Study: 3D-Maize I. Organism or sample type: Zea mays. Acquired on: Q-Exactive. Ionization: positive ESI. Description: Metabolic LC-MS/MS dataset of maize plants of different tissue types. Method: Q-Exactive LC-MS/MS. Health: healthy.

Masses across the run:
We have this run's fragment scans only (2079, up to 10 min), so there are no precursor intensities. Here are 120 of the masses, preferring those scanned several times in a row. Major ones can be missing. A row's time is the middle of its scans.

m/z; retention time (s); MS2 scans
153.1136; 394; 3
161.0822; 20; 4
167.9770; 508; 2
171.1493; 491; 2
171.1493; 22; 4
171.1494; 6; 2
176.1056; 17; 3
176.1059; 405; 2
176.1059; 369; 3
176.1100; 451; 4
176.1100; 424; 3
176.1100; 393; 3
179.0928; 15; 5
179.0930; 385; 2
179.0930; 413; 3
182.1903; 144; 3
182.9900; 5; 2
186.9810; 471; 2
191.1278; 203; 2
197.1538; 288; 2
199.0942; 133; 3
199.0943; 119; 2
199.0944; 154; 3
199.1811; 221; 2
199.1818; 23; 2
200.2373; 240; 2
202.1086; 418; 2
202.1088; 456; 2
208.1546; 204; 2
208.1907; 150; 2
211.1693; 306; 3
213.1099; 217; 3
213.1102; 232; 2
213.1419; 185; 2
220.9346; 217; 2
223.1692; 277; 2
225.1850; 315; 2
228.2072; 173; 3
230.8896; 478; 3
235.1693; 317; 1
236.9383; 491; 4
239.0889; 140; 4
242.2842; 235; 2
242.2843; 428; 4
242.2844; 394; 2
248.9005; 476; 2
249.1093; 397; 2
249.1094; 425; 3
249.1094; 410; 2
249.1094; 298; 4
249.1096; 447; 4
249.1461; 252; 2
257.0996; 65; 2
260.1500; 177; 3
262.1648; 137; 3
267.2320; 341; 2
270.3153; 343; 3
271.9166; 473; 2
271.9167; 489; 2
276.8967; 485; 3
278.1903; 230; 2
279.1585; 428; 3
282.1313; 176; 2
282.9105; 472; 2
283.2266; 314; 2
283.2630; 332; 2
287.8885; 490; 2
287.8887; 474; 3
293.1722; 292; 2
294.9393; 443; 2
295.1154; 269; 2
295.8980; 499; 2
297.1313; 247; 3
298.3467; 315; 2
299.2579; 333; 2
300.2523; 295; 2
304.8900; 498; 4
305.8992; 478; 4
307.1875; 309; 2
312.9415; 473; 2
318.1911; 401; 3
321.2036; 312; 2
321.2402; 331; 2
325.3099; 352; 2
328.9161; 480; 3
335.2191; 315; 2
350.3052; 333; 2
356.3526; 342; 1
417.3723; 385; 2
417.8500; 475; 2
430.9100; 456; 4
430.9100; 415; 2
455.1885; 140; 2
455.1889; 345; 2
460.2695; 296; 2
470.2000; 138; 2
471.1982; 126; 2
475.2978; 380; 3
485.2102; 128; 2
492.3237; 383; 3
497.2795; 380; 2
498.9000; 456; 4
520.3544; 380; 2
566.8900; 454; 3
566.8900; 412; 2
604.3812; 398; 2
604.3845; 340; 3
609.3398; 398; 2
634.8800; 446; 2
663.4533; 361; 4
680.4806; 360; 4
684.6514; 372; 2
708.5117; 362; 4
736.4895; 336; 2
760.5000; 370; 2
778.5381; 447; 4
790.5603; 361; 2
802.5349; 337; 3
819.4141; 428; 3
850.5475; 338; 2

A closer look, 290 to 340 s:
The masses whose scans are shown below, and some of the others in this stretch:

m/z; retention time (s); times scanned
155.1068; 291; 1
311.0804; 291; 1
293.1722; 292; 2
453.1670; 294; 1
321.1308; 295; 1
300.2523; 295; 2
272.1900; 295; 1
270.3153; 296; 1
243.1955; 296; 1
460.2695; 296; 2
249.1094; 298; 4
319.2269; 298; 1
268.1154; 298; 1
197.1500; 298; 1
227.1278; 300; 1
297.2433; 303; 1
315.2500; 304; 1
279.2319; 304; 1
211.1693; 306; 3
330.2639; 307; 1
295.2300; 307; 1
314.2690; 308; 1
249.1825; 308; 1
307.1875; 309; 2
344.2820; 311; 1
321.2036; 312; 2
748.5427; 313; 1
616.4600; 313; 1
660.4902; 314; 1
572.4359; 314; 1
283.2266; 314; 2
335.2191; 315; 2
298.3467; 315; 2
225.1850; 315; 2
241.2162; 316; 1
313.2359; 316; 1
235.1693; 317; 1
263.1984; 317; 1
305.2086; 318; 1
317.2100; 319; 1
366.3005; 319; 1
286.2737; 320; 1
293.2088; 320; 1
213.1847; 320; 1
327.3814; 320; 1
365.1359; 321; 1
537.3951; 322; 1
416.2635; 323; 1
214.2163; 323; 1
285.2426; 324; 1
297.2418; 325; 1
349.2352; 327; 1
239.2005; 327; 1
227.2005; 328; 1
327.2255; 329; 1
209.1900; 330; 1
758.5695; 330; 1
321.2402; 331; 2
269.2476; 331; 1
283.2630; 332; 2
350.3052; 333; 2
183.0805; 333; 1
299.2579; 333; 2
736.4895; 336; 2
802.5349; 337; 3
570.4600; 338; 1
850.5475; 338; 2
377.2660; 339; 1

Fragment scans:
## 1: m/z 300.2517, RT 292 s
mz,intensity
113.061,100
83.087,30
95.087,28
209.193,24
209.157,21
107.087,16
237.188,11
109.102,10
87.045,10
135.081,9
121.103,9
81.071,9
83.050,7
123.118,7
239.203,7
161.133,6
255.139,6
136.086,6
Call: Composition C17H34NO3+; not identified further. A better scan would help confirm this. Some main peaks are unassigned, so the spectrum may be mixed.

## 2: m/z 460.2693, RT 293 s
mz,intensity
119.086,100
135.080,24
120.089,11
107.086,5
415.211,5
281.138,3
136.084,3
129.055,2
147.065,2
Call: Likely formula C26H34O6 ([M+NH4]+, ion C26H38NO6+). A better scan would help confirm this. Confidence 0.73.
Assigned peaks:
- m/z 107.086 C8H11+
- m/z 119.086 C9H11+
- m/z 135.080 C9H11O+
- m/z 415.211 C24H31O6+ loss of C2H7N

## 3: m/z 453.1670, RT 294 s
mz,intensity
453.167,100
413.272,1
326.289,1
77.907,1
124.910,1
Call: Tentative composition C24H30KO6+. A better scan would help confirm this.

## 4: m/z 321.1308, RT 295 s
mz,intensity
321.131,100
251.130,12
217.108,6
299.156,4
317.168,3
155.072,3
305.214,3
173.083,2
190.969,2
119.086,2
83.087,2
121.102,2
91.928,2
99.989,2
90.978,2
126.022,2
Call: Tentative composition C15H22NaO6+. A better scan would help confirm this.

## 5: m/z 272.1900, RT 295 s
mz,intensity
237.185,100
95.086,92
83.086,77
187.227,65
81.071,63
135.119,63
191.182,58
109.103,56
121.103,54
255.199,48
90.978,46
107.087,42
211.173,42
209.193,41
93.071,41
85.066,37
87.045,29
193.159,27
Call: Small ions: 95.086 C7H11+, 83.086 C6H11+. Formula: undetermined. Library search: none.

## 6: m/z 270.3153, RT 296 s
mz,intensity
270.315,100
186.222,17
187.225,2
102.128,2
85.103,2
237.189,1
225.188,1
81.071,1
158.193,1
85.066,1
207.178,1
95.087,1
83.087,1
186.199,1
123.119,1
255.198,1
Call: Composition C18H40N+; not identified further. Confidence 0.97. Likely class: Organonitrogen compounds. A better scan would help confirm this.
Assigned peaks:
- m/z 102.128 C6H16N+
- m/z 186.222 C12H28N+ loss of C6H12
- m/z 270.315 precursor

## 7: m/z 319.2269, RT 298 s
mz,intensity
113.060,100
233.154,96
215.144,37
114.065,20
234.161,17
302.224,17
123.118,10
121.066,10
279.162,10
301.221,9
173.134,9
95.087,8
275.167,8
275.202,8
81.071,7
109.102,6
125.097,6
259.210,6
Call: Ranked ion formulas (unconfirmed): C20H31O3+, score 0.94. If C20H31O3+: assigned product ions: 275.202 C18H27O2+, 233.154 C15H21O2+, 215.144 C15H19O+, 125.097 C8H13O+, 123.118 C9H15+, 121.066 C8H9O+, 113.060 C6H9O2+, 109.102 C8H13+, 95.087 C7H11+, 81.071 C6H9+. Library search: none.

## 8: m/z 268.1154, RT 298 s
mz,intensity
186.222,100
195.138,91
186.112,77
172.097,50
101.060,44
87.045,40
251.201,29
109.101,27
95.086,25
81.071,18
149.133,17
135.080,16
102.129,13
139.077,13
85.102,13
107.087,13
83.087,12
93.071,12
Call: Tentative composition C11H19NNaO5+. This ion alone may not settle the call.

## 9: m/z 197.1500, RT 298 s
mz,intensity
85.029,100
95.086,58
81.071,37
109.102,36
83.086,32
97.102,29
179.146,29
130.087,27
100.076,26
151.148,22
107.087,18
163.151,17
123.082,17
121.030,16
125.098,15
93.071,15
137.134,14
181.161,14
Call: Formula: undetermined. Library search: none.

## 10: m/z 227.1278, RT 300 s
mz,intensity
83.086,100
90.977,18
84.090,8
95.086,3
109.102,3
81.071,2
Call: [M+H]+ of C12H18O4; a weak lead is 1,6-Bis(acryloyloxy)hexane, C=CC(=O)OCCCCCCOC(=O)C=C or something close to it. Confidence 0.54.
Assigned peaks:
- m/z 83.086 C6H11+
Chance of each structure for C12H18O4 [M+H]+:
- 1,6-Bis(acryloyloxy)hexane, C=CC(=O)OCCCCCCOC(=O)C=C: 0.47
- (3-methyl-5-prop-2-enoyloxypentyl) prop-2-enoate, C=CC(=O)OCCC(C)CCOC(=O)C=C: 0.08
- 5-prop-2-enoyloxyhexyl prop-2-enoate, C=CC(=O)OCCCCC(C)OC(=O)C=C: 0.04
- 2-prop-2-enoyloxyhexyl prop-2-enoate, C=CC(=O)OCC(CCCC)OC(=O)C=C: 0.04
- something else: 0.37

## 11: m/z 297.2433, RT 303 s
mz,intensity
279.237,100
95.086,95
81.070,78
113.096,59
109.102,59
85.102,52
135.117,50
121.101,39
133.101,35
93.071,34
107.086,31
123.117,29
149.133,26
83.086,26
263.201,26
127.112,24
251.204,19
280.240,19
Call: Composition C18H33O3+; not identified further. Confidence 1.00.
Assigned peaks:
- m/z 81.070 C6H9+
- m/z 83.086 C6H11+
- m/z 85.102 C6H13+
- m/z 93.071 C7H9+
- m/z 95.086 C7H11+
- m/z 107.086 C8H11+
- m/z 109.102 C8H13+
- m/z 113.096 C7H13O+
- m/z 121.101 C9H13+
- m/z 123.117 C9H15+
- m/z 127.112 C8H15O+
- m/z 133.101 C10H13+
- m/z 135.117 C10H15+
- m/z 149.133 C11H17+
- m/z 263.201 C17H27O2+

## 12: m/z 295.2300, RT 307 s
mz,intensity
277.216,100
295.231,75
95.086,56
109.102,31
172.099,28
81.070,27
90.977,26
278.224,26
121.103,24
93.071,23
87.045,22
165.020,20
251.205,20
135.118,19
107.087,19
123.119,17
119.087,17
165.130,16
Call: Small ions: 95.086 C7H11+, 81.070 C6H9+. Formula: undetermined. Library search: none.

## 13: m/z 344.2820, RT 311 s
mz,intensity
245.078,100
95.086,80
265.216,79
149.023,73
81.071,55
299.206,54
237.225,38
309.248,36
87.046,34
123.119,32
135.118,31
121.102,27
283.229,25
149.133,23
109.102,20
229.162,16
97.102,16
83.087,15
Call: Small ions: 121.102 C9H13+, 109.102 C8H13+, 95.086 C7H11+, 83.087 C6H11+. Formula: undetermined. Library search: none.

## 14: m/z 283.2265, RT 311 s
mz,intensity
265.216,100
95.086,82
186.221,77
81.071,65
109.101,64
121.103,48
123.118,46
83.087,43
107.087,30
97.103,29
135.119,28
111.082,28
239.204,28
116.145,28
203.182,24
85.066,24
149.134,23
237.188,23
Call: Composition C17H31O3+; not identified further. This ion alone may not settle the call.

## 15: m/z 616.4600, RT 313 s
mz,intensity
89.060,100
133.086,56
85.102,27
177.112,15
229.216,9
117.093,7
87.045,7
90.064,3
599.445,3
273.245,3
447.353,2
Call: Likely formula C30H62O11 ([M+NH4]+, ion C30H66NO11+). Confidence 0.97. Likely class: Organooxygen compounds.
Assigned peaks:
- m/z 85.102 C6H13+
- m/z 89.060 C4H9O2+
- m/z 133.086 C6H13O3+
- m/z 177.112 C8H17O4+
Chance of each structure for C30H62O11 [M+NH4]+:
- CCCCCCCCCCOCCOCCOCCOCCOCCOCCOCCOCCOCCOCCO: 0.46
- something else: 0.54

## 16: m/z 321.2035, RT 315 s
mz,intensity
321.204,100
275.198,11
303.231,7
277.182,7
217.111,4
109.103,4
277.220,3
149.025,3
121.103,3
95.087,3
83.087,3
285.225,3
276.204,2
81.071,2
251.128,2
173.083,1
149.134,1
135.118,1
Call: Tentative composition C17H30NaO4+. This ion alone may not settle the call.

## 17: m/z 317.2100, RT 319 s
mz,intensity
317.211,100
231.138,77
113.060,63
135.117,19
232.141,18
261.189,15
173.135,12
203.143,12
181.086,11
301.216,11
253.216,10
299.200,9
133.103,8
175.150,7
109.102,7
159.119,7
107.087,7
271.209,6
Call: Tentative composition C18H30NaO3+. A better scan would help confirm this.

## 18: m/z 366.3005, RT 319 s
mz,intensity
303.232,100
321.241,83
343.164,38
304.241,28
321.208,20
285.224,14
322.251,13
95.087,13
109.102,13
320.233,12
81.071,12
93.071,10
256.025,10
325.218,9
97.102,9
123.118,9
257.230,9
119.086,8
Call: Tentative composition C22H40NO3+. Confidence 0.78.
Assigned peaks:
- m/z 81.071 C6H9+
- m/z 93.071 C7H9+
- m/z 95.087 C7H11+
- m/z 97.102 C7H13+
- m/z 109.102 C8H13+
- m/z 119.086 C9H11+
- m/z 303.232 C20H31O2+
- m/z 304.241 C20H32O2+•
- m/z 322.251 C20H34O3+•

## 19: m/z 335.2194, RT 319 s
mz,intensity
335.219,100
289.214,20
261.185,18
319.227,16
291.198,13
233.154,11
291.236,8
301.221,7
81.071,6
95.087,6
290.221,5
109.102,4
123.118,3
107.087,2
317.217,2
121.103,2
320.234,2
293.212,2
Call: Tentative composition C18H32NaO4+.

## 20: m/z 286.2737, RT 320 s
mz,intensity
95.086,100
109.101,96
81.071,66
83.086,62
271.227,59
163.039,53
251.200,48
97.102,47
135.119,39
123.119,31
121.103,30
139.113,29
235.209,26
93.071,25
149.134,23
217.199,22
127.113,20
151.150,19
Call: Likely formula C17H32O2 ([M+NH4]+, ion C17H36NO2+).

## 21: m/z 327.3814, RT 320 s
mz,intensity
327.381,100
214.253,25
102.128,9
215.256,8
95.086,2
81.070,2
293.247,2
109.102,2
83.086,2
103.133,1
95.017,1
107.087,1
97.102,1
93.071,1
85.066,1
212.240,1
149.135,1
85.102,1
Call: Composition C22H48N+; not identified further. Confidence 0.96. Likely class: Organonitrogen compounds. The selected precursor is its M+1 isotope peak.

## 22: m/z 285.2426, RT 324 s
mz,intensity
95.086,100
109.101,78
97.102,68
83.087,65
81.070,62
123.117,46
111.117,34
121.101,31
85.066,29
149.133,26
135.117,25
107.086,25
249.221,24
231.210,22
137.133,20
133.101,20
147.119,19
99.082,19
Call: Composition C17H33O3+; not identified further. Confidence 1.00.
Assigned peaks:
- m/z 81.070 C6H9+
- m/z 95.086 C7H11+
- m/z 97.102 C7H13+
- m/z 107.086 C8H11+
- m/z 109.101 C8H13+
- m/z 111.117 C8H15+
- m/z 121.101 C9H13+
- m/z 123.117 C9H15+
- m/z 133.101 C10H13+
- m/z 135.117 C10H15+
- m/z 137.133 C10H17+
- m/z 149.133 C11H17+

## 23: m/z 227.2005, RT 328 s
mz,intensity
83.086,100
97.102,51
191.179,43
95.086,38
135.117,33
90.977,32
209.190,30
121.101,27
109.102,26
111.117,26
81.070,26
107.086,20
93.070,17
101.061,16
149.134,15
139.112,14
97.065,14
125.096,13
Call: Likely formula C14H26O2 ([M+H]+, ion C14H27O2+). Confidence 0.96.
Assigned peaks:
- m/z 81.070 C6H9+
- m/z 83.086 C6H11+
- m/z 93.070 C7H9+
- m/z 95.086 C7H11+
- m/z 97.065 C6H9O+
- m/z 97.102 C7H13+
- m/z 107.086 C8H11+
- m/z 109.102 C8H13+
- m/z 111.117 C8H15+
- m/z 121.101 C9H13+
- m/z 125.096 C8H13O+
- m/z 139.112 C9H15O+ loss of C5H12O
- m/z 191.179 C14H23+ loss of 2 H2O
- m/z 209.190 C14H25O+ loss of H2O
Chance of each structure:
- delta-Tetradecalactone, CCCCCCCCCC1CCCC(=O)O1 as [M+H]+: 0.25
- gamma-Tetradecalactone, CCCCCCCCCCC1CCC(=O)O1 as [M+H]+: 0.07
- hydroxytetradecanoate, CCCCCCCCCCCC(O)CC(=O)O as [M+H-H2O]+: 0.06
- something else: 0.62

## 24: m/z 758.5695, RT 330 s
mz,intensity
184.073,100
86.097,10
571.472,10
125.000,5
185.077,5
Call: PC 34:2, C42H80NO8P, [M+H]+; phosphatidylcholine by its class-specific fragments. Only the total of carbons and double bonds is known.
Assigned peaks:
- m/z 86.097 C5H12N+
- m/z 125.000 C2H6O4P+
- m/z 184.073 C5H15NO4P+

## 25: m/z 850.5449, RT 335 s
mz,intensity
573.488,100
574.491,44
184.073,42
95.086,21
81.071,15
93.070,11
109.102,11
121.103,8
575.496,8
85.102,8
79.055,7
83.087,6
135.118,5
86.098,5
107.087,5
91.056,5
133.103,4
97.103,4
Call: Composition C43H81NO13P+; not identified further. Confidence 0.99. Likely class: Glycerophospholipids.
Assigned peaks:
- m/z 79.055 C6H7+
- m/z 85.102 C6H13+
- m/z 93.070 C7H9+
- m/z 95.086 C7H11+
- m/z 109.102 C8H13+
- m/z 184.073 C5H15NO4P+
- m/z 573.488 C37H65O4+

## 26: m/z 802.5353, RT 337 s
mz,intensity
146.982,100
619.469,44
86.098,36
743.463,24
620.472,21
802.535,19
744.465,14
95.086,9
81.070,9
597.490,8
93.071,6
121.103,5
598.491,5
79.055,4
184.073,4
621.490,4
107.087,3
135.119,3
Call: [M+Na]+ of PC 36:5, C44H78NO8P. Confidence 0.92.
Assigned peaks:
- m/z 79.055 C6H7+
- m/z 81.070 C6H9+
- m/z 93.071 C7H9+
- m/z 95.086 C7H11+
- m/z 146.982 C2H5NaO4P+
- m/z 743.463 C41H69NaO8P+ loss of C3H9N
- m/z 802.535 precursor

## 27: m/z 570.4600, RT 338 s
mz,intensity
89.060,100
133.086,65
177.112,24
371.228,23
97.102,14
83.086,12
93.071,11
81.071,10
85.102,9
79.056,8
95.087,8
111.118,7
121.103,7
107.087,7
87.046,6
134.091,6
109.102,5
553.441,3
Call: Likely formula C29H60O9 ([M+NH4]+, ion C29H64NO9+). Confidence 0.92. Likely class: Organooxygen compounds.
Assigned peaks:
- m/z 81.071 C6H9+
- m/z 83.086 C6H11+
- m/z 85.102 C6H13+
- m/z 89.060 C4H9O2+
- m/z 97.102 C7H13+
- m/z 109.102 C8H13+
- m/z 133.086 C6H13O3+
- m/z 177.112 C8H17O4+
- m/z 371.228 C16H35O9+
Chance of each structure for C29H60O9 [M+NH4]+:
- CCCCCCCCCCCC(C)OCCOCCOCCOCCOCCOCCOCCOCCO: 0.26
- CCCCCCCCCCCCCOCCOCCOCCOCCOCCOCCOCCOCCO: 0.14
- CCCCCCCCCCC(CC)OCCOCCOCCOCCOCCOCCOCCOCCO (in silico): 0.04
- CCCCCCC(CCCCCC)OCCOCCOCCOCCOCCOCCOCCOCCO (in silico): 0.03
- something else: 0.53

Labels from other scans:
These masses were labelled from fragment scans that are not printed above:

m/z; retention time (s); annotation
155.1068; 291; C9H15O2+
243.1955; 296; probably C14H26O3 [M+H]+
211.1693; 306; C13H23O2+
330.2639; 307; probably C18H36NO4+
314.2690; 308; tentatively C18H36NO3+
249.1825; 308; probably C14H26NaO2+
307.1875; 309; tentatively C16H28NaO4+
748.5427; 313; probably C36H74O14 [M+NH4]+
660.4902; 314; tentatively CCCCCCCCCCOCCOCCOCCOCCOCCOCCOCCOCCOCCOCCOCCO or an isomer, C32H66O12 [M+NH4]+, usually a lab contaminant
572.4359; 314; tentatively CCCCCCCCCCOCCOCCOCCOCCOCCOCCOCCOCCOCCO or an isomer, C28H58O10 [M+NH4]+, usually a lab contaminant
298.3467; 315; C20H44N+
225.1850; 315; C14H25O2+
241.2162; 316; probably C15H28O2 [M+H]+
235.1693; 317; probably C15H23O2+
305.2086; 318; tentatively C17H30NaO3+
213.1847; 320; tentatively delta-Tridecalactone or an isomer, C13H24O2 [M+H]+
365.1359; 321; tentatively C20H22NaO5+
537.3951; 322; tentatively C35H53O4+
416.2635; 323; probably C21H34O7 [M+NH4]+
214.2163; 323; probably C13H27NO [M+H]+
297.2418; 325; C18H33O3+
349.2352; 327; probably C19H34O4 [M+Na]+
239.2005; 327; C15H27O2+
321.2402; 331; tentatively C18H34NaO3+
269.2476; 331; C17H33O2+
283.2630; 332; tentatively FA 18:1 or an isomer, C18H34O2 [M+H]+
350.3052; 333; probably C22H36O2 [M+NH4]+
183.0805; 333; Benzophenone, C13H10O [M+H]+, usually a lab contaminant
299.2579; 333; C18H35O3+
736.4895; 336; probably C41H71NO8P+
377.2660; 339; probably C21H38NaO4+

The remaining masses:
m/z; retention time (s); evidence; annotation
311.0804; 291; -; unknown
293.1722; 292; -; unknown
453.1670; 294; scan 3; tentatively C24H30KO6+
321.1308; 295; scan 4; tentatively C15H22NaO6+
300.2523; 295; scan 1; probably C17H34NO3+ (the spectrum may be mixed)
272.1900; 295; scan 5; unknown
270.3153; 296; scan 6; probably C18H40N+
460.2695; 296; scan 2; probably C26H34O6 [M+NH4]+
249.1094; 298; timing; probably [M+Na]+ of the molecule that gives 227.1278 (tentatively 1,6-Bis(acryloyloxy)hexane or an isomer), usually a lab contaminant
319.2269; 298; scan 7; unknown
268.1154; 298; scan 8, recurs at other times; tentatively C11H19NNaO5+ (perhaps background, or a peak's tail)
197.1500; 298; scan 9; unknown
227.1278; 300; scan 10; tentatively 1,6-Bis(acryloyloxy)hexane or an isomer, C12H18O4 [M+H]+, usually a lab contaminant
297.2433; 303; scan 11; C18H33O3+
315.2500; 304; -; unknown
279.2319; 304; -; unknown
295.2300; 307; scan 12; unknown
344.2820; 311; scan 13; unknown
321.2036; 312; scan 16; tentatively C17H30NaO4+
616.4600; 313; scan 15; probably C30H62O11 [M+NH4]+
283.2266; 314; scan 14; probably C17H31O3+
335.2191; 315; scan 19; tentatively C18H32NaO4+
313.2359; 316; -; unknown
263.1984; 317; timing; probably [M+Na]+ of the molecule that gives 241.2162 (C15H28O2)
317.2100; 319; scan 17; tentatively C18H30NaO3+
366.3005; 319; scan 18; tentatively C22H40NO3+
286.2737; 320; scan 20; probably C17H32O2 [M+NH4]+
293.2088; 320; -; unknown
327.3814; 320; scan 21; perhaps an isotope peak of C22H48N+
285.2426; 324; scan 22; C17H33O3+
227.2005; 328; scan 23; probably C14H26O2 [M+H]+
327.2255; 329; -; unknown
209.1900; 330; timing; probably [M+H-H2O]+ of the molecule that gives 227.2005 (C14H26O2)
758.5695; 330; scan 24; PC 34:2, C42H80NO8P [M+H]+
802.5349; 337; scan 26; PC 36:5, C44H78NO8P [M+Na]+
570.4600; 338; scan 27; probably C29H60O9 [M+NH4]+
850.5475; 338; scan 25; C43H81NO13P+

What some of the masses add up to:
- At 300 s, 2 masses probably come from one molecule, tentatively 1,6-Bis(acryloyloxy)hexane or an isomer (C12H18O4), usually a lab contaminant: 227.1278 [M+H]+ and 249.1094 [M+Na]+.
- At 316 s, 2 masses probably come from one molecule, C15H28O2: 241.2162 [M+H]+ and 263.1984 [M+Na]+.
- At 328 s, 2 masses probably come from one molecule, C14H26O2: 227.2005 [M+H]+ and 209.1900 [M+H-H2O]+.